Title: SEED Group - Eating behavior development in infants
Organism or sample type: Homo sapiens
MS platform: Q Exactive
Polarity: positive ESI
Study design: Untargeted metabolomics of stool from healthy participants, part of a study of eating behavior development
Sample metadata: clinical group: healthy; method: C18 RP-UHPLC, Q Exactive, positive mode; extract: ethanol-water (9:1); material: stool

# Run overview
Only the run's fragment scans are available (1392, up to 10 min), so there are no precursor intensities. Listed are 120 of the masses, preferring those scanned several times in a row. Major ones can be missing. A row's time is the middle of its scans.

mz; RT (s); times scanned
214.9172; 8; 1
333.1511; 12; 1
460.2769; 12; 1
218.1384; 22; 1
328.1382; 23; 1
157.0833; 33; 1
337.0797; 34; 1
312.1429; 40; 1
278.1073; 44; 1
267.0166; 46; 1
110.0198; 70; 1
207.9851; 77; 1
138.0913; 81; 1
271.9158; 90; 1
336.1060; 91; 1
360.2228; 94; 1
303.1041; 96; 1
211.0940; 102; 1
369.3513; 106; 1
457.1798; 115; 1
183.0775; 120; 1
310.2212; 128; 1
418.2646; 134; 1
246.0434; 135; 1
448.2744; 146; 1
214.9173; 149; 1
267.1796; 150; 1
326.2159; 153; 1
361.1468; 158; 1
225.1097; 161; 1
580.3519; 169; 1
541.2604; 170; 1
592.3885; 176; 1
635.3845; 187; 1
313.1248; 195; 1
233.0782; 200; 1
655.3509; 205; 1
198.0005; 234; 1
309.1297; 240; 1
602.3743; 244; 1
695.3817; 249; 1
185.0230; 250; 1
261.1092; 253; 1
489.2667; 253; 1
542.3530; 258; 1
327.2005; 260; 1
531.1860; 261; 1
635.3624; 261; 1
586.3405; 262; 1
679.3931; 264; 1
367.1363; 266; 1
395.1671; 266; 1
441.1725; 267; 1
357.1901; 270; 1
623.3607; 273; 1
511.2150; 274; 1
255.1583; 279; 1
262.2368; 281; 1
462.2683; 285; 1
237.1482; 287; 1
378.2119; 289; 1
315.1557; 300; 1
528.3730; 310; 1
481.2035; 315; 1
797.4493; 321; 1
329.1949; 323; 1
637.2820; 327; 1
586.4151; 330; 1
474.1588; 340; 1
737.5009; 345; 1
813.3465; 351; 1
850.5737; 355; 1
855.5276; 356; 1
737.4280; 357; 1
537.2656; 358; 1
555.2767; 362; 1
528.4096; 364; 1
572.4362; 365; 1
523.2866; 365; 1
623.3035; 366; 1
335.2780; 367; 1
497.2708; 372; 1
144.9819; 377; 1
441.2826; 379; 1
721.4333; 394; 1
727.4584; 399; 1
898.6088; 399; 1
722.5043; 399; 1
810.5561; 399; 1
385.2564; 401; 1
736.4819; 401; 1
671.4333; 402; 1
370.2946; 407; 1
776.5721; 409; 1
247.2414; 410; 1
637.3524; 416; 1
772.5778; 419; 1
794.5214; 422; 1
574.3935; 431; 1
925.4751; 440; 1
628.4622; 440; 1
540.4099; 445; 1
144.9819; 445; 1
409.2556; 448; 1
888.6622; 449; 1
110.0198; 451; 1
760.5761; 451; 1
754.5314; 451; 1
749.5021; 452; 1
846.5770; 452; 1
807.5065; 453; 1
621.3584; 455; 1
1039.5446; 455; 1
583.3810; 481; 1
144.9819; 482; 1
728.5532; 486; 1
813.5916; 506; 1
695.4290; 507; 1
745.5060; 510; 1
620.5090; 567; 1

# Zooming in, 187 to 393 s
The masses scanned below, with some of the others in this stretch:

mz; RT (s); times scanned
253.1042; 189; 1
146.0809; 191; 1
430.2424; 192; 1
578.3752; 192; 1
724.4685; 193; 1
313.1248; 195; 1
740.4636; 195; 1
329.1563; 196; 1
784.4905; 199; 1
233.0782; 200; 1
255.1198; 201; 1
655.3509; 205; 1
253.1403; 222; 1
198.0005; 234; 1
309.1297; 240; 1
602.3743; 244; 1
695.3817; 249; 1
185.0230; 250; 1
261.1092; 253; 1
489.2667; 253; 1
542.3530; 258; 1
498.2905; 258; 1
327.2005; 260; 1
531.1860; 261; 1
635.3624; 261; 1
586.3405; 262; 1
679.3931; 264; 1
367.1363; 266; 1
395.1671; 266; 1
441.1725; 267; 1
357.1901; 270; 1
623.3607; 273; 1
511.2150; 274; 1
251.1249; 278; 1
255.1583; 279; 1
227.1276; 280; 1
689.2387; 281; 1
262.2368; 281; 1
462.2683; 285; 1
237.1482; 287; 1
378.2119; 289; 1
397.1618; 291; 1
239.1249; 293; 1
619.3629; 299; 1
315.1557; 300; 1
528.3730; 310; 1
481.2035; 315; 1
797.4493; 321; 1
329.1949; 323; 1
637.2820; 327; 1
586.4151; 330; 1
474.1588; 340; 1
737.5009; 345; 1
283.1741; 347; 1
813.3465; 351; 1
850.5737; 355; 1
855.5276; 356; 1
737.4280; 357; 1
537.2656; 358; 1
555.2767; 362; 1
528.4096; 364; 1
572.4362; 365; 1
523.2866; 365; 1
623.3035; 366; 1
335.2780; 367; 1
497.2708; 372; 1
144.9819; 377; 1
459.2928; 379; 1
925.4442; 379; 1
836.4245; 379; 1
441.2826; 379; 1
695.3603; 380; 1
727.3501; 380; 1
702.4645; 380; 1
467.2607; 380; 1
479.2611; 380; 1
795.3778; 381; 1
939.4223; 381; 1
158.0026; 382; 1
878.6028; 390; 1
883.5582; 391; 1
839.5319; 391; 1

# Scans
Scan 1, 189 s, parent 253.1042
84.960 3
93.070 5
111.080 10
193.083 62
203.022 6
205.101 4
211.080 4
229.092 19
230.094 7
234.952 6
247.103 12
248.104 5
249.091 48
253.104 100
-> C11H18NaO5+; most likely C11H18O5 as [M+Na]+. No structure assigned.

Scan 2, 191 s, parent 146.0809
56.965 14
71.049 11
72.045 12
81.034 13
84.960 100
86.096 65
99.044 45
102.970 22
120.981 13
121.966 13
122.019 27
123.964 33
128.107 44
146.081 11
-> C6H12NO3+; most likely C6H11NO3 as [M+H]+. No structure assigned. Some main peaks are unassigned, so the spectrum may be mixed.

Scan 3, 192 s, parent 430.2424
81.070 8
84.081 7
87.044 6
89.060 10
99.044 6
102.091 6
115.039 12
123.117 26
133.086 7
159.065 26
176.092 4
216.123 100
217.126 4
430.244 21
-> [M+H]+ of C21H35NO8, probably COC(=O)CCC(=O)OCCN1C(C)(C)CC(OC(=O)CCC(=O)OC)CC1(C)C. Confidence 0.77.
Peaks: 81.070: C6H9+; 84.081: C5H10N+ tetrahydropyridinium (piperidine type); 87.044: C4H7O2+ from *CCC(=O)OC; 89.060: C4H9O2+ from *CCC(=O)OC; 99.044: C5H7O2+; 102.091: C5H12NO+; 115.039: C5H7O3+ from *C(=O)CCC(=O)OC; 123.117: C9H15+; 159.065: C7H11O4+ from *CCOC(=O)CCC(=O)OC; 216.123: C10H18NO4+; 430.244: C21H36NO8+ (precursor)
Chance of each structure for C21H35NO8 [M+H]+: 0.77 COC(=O)CCC(=O)OCCN1C(C)(C)CC(OC(=O)CCC(=O)OC)CC1(C)C; 0.23 none of these

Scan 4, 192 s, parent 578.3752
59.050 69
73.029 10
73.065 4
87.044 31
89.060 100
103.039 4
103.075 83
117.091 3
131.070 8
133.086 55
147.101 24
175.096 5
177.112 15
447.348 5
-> [M+NH4]+ of C25H52O13, probably COCCOCCOCCOCCOCCOCCOCCOCCOCCOCCOCCOCCO. Confidence 0.73. Likely class: Organooxygen compounds.
Peaks: 59.050: C3H7O+; 73.029: C3H5O2+; 73.065: C4H9O+; 87.044: C4H7O2+; 89.060: C4H9O2+; 103.075: C5H11O2+ from *CCOCCOC; 131.070: C6H11O3+; 147.101: C7H15O3+ from *CCOCCOCCOC; 175.096: C8H15O4+; 177.112: C8H17O4+
Chance of each structure for C25H52O13 [M+NH4]+: 0.73 COCCOCCOCCOCCOCCOCCOCCOCCOCCOCCOCCOCCO; 0.27 none of these

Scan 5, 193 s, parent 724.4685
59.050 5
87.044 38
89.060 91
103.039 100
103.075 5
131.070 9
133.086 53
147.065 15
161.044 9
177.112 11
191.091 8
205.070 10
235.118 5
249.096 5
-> Best ion formula, uncertain: C32H70NO16+. Confidence 0.64.
Peaks: 59.050: C3H7O+; 87.044: C4H7O2+; 89.060: C4H9O2+; 103.039: C4H7O3+; 103.075: C5H11O2+; 131.070: C6H11O3+; 147.065: C6H11O4+; 161.044: C6H9O5+; 177.112: C8H17O4+; 191.091: C8H15O5+; 205.070: C8H13O6+; 235.118: C10H19O6+; 249.096: C10H17O7+

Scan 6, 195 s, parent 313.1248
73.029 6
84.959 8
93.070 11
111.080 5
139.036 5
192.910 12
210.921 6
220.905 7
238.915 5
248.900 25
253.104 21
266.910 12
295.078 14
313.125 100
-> Mass differences fit C2H4O2 to 253.104. Fragments with one fitting formula: 111.080 C7H11O+, 93.070 C7H9+, 73.029 C3H5O2+.

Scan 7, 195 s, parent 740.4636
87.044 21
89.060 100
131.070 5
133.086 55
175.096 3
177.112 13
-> [M+NH4]+ of C32H66O17, probably HO-PEG16-OH, OCCOCCOCCOCCOCCOCCOCCOCCOCCOCCOCCOCCOCCOCCOCCOCCO. Confidence 0.84. Likely class: Organooxygen compounds.
Peaks: 87.044: C4H7O2+; 89.060: C4H9O2+ from *CCOCCO; 131.070: C6H11O3+; 177.112: C8H17O4+ from *CCOCCOCCOCCO
Chance of each structure for C32H66O17 [M+NH4]+: 0.84 HO-PEG16-OH, OCCOCCOCCOCCOCCOCCOCCOCCOCCOCCOCCOCCOCCOCCOCCOCCO; 0.16 none of these

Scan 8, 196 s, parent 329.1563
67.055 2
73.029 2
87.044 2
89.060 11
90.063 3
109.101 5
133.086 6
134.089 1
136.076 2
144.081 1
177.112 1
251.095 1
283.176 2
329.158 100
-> Formula candidates: C14H26NaO7+ 0.18. Fragments with one fitting formula: 144.081 C10H10N+, 109.101 C8H13+, 89.060 C4H9O2+, 87.044 C4H7O2+, 73.029 C3H5O2+, 67.055 C5H7+.

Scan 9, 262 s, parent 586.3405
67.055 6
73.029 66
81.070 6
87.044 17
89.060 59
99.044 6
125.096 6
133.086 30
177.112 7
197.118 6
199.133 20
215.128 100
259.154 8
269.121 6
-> Formula candidates: C30H52NO8S+ 0.76. Assuming C30H52NO8S+: fragment formulas: 269.121 C14H21O3S+, 259.154 C13H23O5+, 215.128 C11H19O4+, 199.133 C11H19O3+, 197.118 C11H17O3+, 125.096 C8H13O+, 99.044 C5H7O2+, 87.044 C4H7O2+, 81.070 C6H9+, 73.029 C3H5O2+, 67.055 C5H7+.

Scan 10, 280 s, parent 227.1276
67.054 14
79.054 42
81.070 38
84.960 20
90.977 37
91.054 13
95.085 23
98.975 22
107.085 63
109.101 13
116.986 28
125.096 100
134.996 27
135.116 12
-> Mass differences fit C5H8O4 to 95.085, C6H10O4 to 81.070. Fragments with one fitting formula: 135.116 C10H15+, 125.096 C8H13O+, 109.101 C8H13+, 107.085 C8H11+, 95.085 C7H11+, 91.054 C7H7+, 81.070 C6H9+, 79.054 C6H7+, 67.054 C5H7+.

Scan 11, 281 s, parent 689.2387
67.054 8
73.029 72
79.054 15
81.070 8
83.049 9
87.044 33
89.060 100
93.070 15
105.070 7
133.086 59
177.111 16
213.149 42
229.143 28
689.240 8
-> Fragments with one fitting formula: 105.070 C8H9+, 93.070 C7H9+, 89.060 C4H9O2+, 87.044 C4H7O2+, 83.049 C5H7O+, 81.070 C6H9+, 79.054 C6H7+, 73.029 C3H5O2+, 67.054 C5H7+.

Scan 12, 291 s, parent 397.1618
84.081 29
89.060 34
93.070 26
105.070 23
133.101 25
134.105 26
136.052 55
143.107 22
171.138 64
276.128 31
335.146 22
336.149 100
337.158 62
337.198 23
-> Fragments with one fitting formula: 171.138 C10H19O2+, 143.107 C8H15O2+, 105.070 C8H9+, 93.070 C7H9+, 89.060 C4H9O2+, 84.081 C5H10N+.

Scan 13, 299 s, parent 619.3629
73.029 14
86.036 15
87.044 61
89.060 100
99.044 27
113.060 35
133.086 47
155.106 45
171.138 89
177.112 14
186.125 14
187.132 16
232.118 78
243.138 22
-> Fragments with one fitting formula: 171.138 C10H19O2+, 155.106 C9H15O2+, 113.060 C6H9O2+, 99.044 C5H7O2+, 89.060 C4H9O2+, 87.044 C4H7O2+, 73.029 C3H5O2+.

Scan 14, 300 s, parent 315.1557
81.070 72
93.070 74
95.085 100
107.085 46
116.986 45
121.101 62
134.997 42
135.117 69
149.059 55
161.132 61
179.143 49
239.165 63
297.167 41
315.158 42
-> Fragments with one fitting formula: 161.132 C12H17+, 135.117 C10H15+, 121.101 C9H13+, 107.085 C8H11+, 95.085 C7H11+, 93.070 C7H9+, 81.070 C6H9+.

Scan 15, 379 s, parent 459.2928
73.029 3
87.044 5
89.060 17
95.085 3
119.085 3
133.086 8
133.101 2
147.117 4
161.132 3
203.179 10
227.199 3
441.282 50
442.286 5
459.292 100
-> [M+Na]+ of C22H44O8; a weak lead is CCCCCCCCCCOCCOCCOCCOCCOCCOCC(=O)O or something close to it. A better scan would help confirm this. Confidence 0.55.
Peaks: 73.029: C3H5O2+; 87.044: C4H7O2+; 89.060: C4H9O2+; 95.085: C7H11+; 119.085: C9H11+; 147.117: C11H15+; 161.132: C12H17+; 203.179: C15H23+; 441.282: C22H42NaO7+ loss of H2O; 459.292: C22H44NaO8+ (precursor)

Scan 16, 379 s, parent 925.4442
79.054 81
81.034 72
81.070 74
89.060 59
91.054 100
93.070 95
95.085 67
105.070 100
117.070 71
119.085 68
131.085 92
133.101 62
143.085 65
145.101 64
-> Fragments with one fitting formula: 145.101 C11H13+, 143.085 C11H11+, 131.085 C10H11+, 119.085 C9H11+, 117.070 C9H9+, 105.070 C8H9+, 95.085 C7H11+, 93.070 C7H9+, 91.054 C7H7+, 89.060 C4H9O2+, 81.070 C6H9+, 81.034 C5H5O+, 79.054 C6H7+.

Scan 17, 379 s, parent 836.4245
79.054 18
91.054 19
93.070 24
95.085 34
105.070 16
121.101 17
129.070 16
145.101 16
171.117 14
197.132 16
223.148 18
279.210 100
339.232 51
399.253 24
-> Fragments with one fitting formula: 171.117 C13H15+, 145.101 C11H13+, 129.070 C10H9+, 121.101 C9H13+, 105.070 C8H9+, 95.085 C7H11+, 93.070 C7H9+, 91.054 C7H7+, 79.054 C6H7+.

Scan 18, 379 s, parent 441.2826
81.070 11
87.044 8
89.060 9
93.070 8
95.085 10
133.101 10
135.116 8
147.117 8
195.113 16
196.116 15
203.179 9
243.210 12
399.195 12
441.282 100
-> Best ion formula, uncertain: C22H42NaO7+. Another ion of the same compound would help confirm this. Confidence 0.58.
Peaks: 81.070: C6H9+; 87.044: C4H7O2+; 89.060: C4H9O2+; 93.070: C7H9+; 95.085: C7H11+; 135.116: C10H15+; 147.117: C11H15+; 203.179: C15H23+; 441.282: C22H42NaO7+ (precursor)

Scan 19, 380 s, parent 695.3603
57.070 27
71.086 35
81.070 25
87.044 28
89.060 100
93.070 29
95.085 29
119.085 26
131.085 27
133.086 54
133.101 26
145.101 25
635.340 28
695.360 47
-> Best ion formula, uncertain: C34H56NaO13+. Another ion of the same compound would help confirm this. Confidence 0.59.
Peaks: 57.070: C4H9+; 71.086: C5H11+; 81.070: C6H9+; 87.044: C4H7O2+; 89.060: C4H9O2+; 93.070: C7H9+; 95.085: C7H11+; 119.085: C9H11+; 131.085: C10H11+; 145.101: C11H13+; 635.340: C32H52NaO11+ loss of C2H4O2; 695.360: C34H56NaO13+ (precursor)

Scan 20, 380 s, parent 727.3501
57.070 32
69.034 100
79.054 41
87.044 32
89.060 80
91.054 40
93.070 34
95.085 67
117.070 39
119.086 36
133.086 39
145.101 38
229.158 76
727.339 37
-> Formula candidates: C36H55O15+ 0.13. Fragments with one fitting formula: 145.101 C11H13+, 119.086 C9H11+, 117.070 C9H9+, 95.085 C7H11+, 93.070 C7H9+, 91.054 C7H7+, 89.060 C4H9O2+, 87.044 C4H7O2+, 79.054 C6H7+, 69.034 C4H5O+, 57.070 C4H9+.

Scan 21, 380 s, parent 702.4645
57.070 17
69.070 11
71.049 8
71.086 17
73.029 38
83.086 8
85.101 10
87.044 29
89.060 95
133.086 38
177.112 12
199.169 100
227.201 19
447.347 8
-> Fragments with one fitting formula: 89.060 C4H9O2+, 87.044 C4H7O2+, 85.101 C6H13+, 83.086 C6H11+, 73.029 C3H5O2+, 71.086 C5H11+, 71.049 C4H7O+, 69.070 C5H9+, 57.070 C4H9+.

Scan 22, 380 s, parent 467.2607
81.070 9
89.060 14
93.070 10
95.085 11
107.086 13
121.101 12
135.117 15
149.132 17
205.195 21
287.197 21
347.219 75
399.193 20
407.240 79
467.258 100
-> Formula candidates: C23H40NaO8+ 0.21. Mass differences fit C2H4O2 to 407.240, C6H12O6 to 287.197. Fragments with one fitting formula: 149.132 C11H17+, 135.117 C10H15+, 121.101 C9H13+, 107.086 C8H11+, 95.085 C7H11+, 93.070 C7H9+, 89.060 C4H9O2+, 81.070 C6H9+.

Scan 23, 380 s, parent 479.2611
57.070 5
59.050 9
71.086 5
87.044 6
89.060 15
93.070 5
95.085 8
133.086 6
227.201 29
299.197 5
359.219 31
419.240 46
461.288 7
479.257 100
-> Formula candidates: C24H40NaO8+ 0.22. Mass differences fit C2H4O2 to 419.240, C6H12O6 to 299.197. Fragments with one fitting formula: 95.085 C7H11+, 93.070 C7H9+, 89.060 C4H9O2+, 87.044 C4H7O2+, 71.086 C5H11+, 59.050 C3H7O+, 57.070 C4H9+.

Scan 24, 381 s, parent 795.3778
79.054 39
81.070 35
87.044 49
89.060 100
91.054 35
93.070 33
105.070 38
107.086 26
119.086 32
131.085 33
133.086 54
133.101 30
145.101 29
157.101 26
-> Fragments with one fitting formula: 157.101 C12H13+, 145.101 C11H13+, 131.085 C10H11+, 119.086 C9H11+, 107.086 C8H11+, 105.070 C8H9+, 93.070 C7H9+, 91.054 C7H7+, 89.060 C4H9O2+, 87.044 C4H7O2+, 81.070 C6H9+, 79.054 C6H7+.

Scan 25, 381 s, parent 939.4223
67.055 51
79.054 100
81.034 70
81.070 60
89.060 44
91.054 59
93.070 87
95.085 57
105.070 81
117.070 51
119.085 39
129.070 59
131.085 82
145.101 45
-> Fragments with one fitting formula: 145.101 C11H13+, 131.085 C10H11+, 129.070 C10H9+, 119.085 C9H11+, 117.070 C9H9+, 105.070 C8H9+, 95.085 C7H11+, 93.070 C7H9+, 91.054 C7H7+, 89.060 C4H9O2+, 81.070 C6H9+, 81.034 C5H5O+, 79.054 C6H7+, 67.055 C5H7+.

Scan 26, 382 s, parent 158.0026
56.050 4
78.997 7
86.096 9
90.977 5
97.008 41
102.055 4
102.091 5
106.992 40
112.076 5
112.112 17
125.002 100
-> Unassigned.

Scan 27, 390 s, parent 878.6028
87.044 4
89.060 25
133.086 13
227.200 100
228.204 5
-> [M+NH4]+ of C42H84O17; probably CCCCCCCCCCCC(=O)OCCOCCOCCOCCOCCOCCOCCOCCOCCOCCOCCOCCOCCOCCOCCO or a near isomer. Confidence 0.75. Likely class: Fatty Acyls.
Peaks: 87.044: C4H7O2+; 89.060: C4H9O2+; 227.200: C14H27O2+

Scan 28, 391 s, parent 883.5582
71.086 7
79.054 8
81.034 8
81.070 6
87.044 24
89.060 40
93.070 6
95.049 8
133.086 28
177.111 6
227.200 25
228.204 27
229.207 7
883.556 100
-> Comes out with scan 27, and together they fit one molecule, C42H84O17, as [M+NH4]+ there and [M+Na]+ here. [M+Na]+ of C42H84O17; a weak lead is CCCCCCCCCCCC(=O)OCCOCCOCCOCCOCCOCCOCCOCCOCCOCCOCCOCCOCCOCCOCCO or something close to it. Confidence 0.67.
Peaks: 71.086: C5H11+; 79.054: C6H7+; 81.034: C5H5O+; 81.070: C6H9+; 87.044: C4H7O2+; 89.060: C4H9O2+; 93.070: C7H9+; 95.049: C6H7O+; 177.111: C8H17O4+; 227.200: C14H27O2+; 883.556: C42H84NaO17+ (precursor)

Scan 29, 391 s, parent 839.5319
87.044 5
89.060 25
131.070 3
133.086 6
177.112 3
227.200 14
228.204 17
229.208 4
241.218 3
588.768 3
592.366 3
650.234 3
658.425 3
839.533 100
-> [M+Na]+ of C40H80O16; a weak lead is CCCCCCCCCCCC(=O)OCCOCCOCCOCCOCCOCCOCCOCCOCCOCCOCCOCCOCCOCCO or something close to it. Confidence 0.57.
Peaks: 87.044: C4H7O2+; 89.060: C4H9O2+; 131.070: C6H11O3+; 177.112: C8H17O4+; 227.200: C14H27O2+; 839.533: C40H80NaO16+ (precursor)

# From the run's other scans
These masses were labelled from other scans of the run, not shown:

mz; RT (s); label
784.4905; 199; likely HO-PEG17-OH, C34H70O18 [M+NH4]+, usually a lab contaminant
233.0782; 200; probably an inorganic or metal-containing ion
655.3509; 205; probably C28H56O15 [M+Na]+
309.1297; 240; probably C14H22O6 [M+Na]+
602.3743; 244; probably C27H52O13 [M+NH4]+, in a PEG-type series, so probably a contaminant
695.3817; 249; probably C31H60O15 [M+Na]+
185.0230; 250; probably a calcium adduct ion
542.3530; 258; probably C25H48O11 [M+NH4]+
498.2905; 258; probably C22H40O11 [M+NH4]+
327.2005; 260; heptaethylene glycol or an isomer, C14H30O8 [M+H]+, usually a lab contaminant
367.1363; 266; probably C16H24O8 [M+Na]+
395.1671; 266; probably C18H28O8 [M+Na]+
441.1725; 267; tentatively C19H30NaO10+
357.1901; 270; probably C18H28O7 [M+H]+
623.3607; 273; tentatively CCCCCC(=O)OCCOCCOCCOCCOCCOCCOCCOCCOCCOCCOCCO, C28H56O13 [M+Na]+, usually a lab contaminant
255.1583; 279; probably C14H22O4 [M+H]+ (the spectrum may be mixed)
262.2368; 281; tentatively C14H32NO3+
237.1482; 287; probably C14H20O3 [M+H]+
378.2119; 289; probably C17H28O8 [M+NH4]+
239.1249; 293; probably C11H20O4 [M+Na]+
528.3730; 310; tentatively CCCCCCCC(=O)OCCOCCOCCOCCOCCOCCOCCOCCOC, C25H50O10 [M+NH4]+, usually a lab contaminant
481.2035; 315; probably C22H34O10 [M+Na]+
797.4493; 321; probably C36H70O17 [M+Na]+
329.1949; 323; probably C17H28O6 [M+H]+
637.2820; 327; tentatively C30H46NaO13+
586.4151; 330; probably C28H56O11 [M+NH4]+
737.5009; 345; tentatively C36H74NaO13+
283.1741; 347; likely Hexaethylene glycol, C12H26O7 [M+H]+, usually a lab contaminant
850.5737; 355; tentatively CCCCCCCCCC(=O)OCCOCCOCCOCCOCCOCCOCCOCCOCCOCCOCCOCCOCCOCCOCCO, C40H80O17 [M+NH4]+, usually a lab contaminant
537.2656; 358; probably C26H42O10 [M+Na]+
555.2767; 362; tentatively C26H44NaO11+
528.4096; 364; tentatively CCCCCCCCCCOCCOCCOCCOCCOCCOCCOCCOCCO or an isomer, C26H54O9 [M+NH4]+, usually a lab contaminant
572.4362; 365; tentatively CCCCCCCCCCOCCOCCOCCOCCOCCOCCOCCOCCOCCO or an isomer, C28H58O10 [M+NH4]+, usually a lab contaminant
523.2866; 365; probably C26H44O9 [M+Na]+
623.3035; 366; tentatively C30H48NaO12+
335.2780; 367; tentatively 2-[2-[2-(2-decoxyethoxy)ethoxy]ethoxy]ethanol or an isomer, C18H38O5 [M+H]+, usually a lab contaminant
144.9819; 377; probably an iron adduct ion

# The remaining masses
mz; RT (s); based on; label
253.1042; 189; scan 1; probably C11H18O5 [M+Na]+
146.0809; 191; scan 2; probably C6H11NO3 [M+H]+ (the spectrum may be mixed)
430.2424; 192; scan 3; likely COC(=O)CCC(=O)OCCN1C(C)(C)CC(OC(=O)CCC(=O)OC)CC1(C)C, C21H35NO8 [M+H]+, usually a lab contaminant
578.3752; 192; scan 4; likely COCCOCCOCCOCCOCCOCCOCCOCCOCCOCCOCCOCCO, C25H52O13 [M+NH4]+, usually a lab contaminant
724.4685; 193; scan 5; tentatively C32H70NO16+, in a PEG-type series, so probably a contaminant
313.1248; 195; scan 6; unknown
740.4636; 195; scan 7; likely HO-PEG16-OH, C32H66O17 [M+NH4]+, usually a lab contaminant
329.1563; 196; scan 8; unknown
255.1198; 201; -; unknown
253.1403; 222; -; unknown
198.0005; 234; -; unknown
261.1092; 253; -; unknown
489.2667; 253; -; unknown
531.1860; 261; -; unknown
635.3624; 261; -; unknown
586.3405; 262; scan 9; unknown
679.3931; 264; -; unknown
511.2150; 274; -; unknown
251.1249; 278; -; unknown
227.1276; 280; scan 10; unknown
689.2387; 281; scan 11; unknown
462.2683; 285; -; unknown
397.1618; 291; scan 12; unknown
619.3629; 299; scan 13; unknown
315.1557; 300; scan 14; unknown
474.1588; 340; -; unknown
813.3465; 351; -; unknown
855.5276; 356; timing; probably [M+Na]+ of the molecule that gives 850.5737 (C40H80O17), usually a lab contaminant
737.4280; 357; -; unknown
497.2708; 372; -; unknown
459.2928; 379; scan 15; tentatively CCCCCCCCCCOCCOCCOCCOCCOCCOCC(=O)O or an isomer, C22H44O8 [M+Na]+, usually a lab contaminant
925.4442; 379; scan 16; unknown
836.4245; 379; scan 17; unknown
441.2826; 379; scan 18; tentatively C22H42NaO7+
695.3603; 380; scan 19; tentatively C34H56NaO13+
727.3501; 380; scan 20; unknown
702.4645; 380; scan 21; unknown
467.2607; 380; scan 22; unknown
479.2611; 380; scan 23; unknown
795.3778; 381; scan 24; unknown
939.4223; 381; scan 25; unknown
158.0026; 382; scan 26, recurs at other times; unknown (perhaps background, or a peak's tail)
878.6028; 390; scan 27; likely CCCCCCCCCCCC(=O)OCCOCCOCCOCCOCCOCCOCCOCCOCCOCCOCCOCCOCCOCCOCCO or an isomer, C42H84O17 [M+NH4]+, usually a lab contaminant
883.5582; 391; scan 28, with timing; probably [M+Na]+ of the molecule that gives 878.6028 (C42H84O17), usually a lab contaminant
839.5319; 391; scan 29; tentatively CCCCCCCCCCCC(=O)OCCOCCOCCOCCOCCOCCOCCOCCOCCOCCOCCOCCOCCOCCO or an isomer, C40H80O16 [M+Na]+, usually a lab contaminant

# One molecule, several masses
- At 355 s, 2 masses probably come from one molecule, tentatively CCCCCCCCCC(=O)OCCOCCOCCOCCOCCOCCOCCOCCOCCOCCOCCOCCOCCOCCOCCO (C40H80O17), usually a lab contaminant: 850.5737 [M+NH4]+ and 855.5276 [M+Na]+.
- At 390 s, 2 masses probably come from one molecule, likely CCCCCCCCCCCC(=O)OCCOCCOCCOCCOCCOCCOCCOCCOCCOCCOCCOCCOCCOCCOCCO or an isomer (C42H84O17), usually a lab contaminant: 878.6028 [M+NH4]+ and 883.5582 [M+Na]+.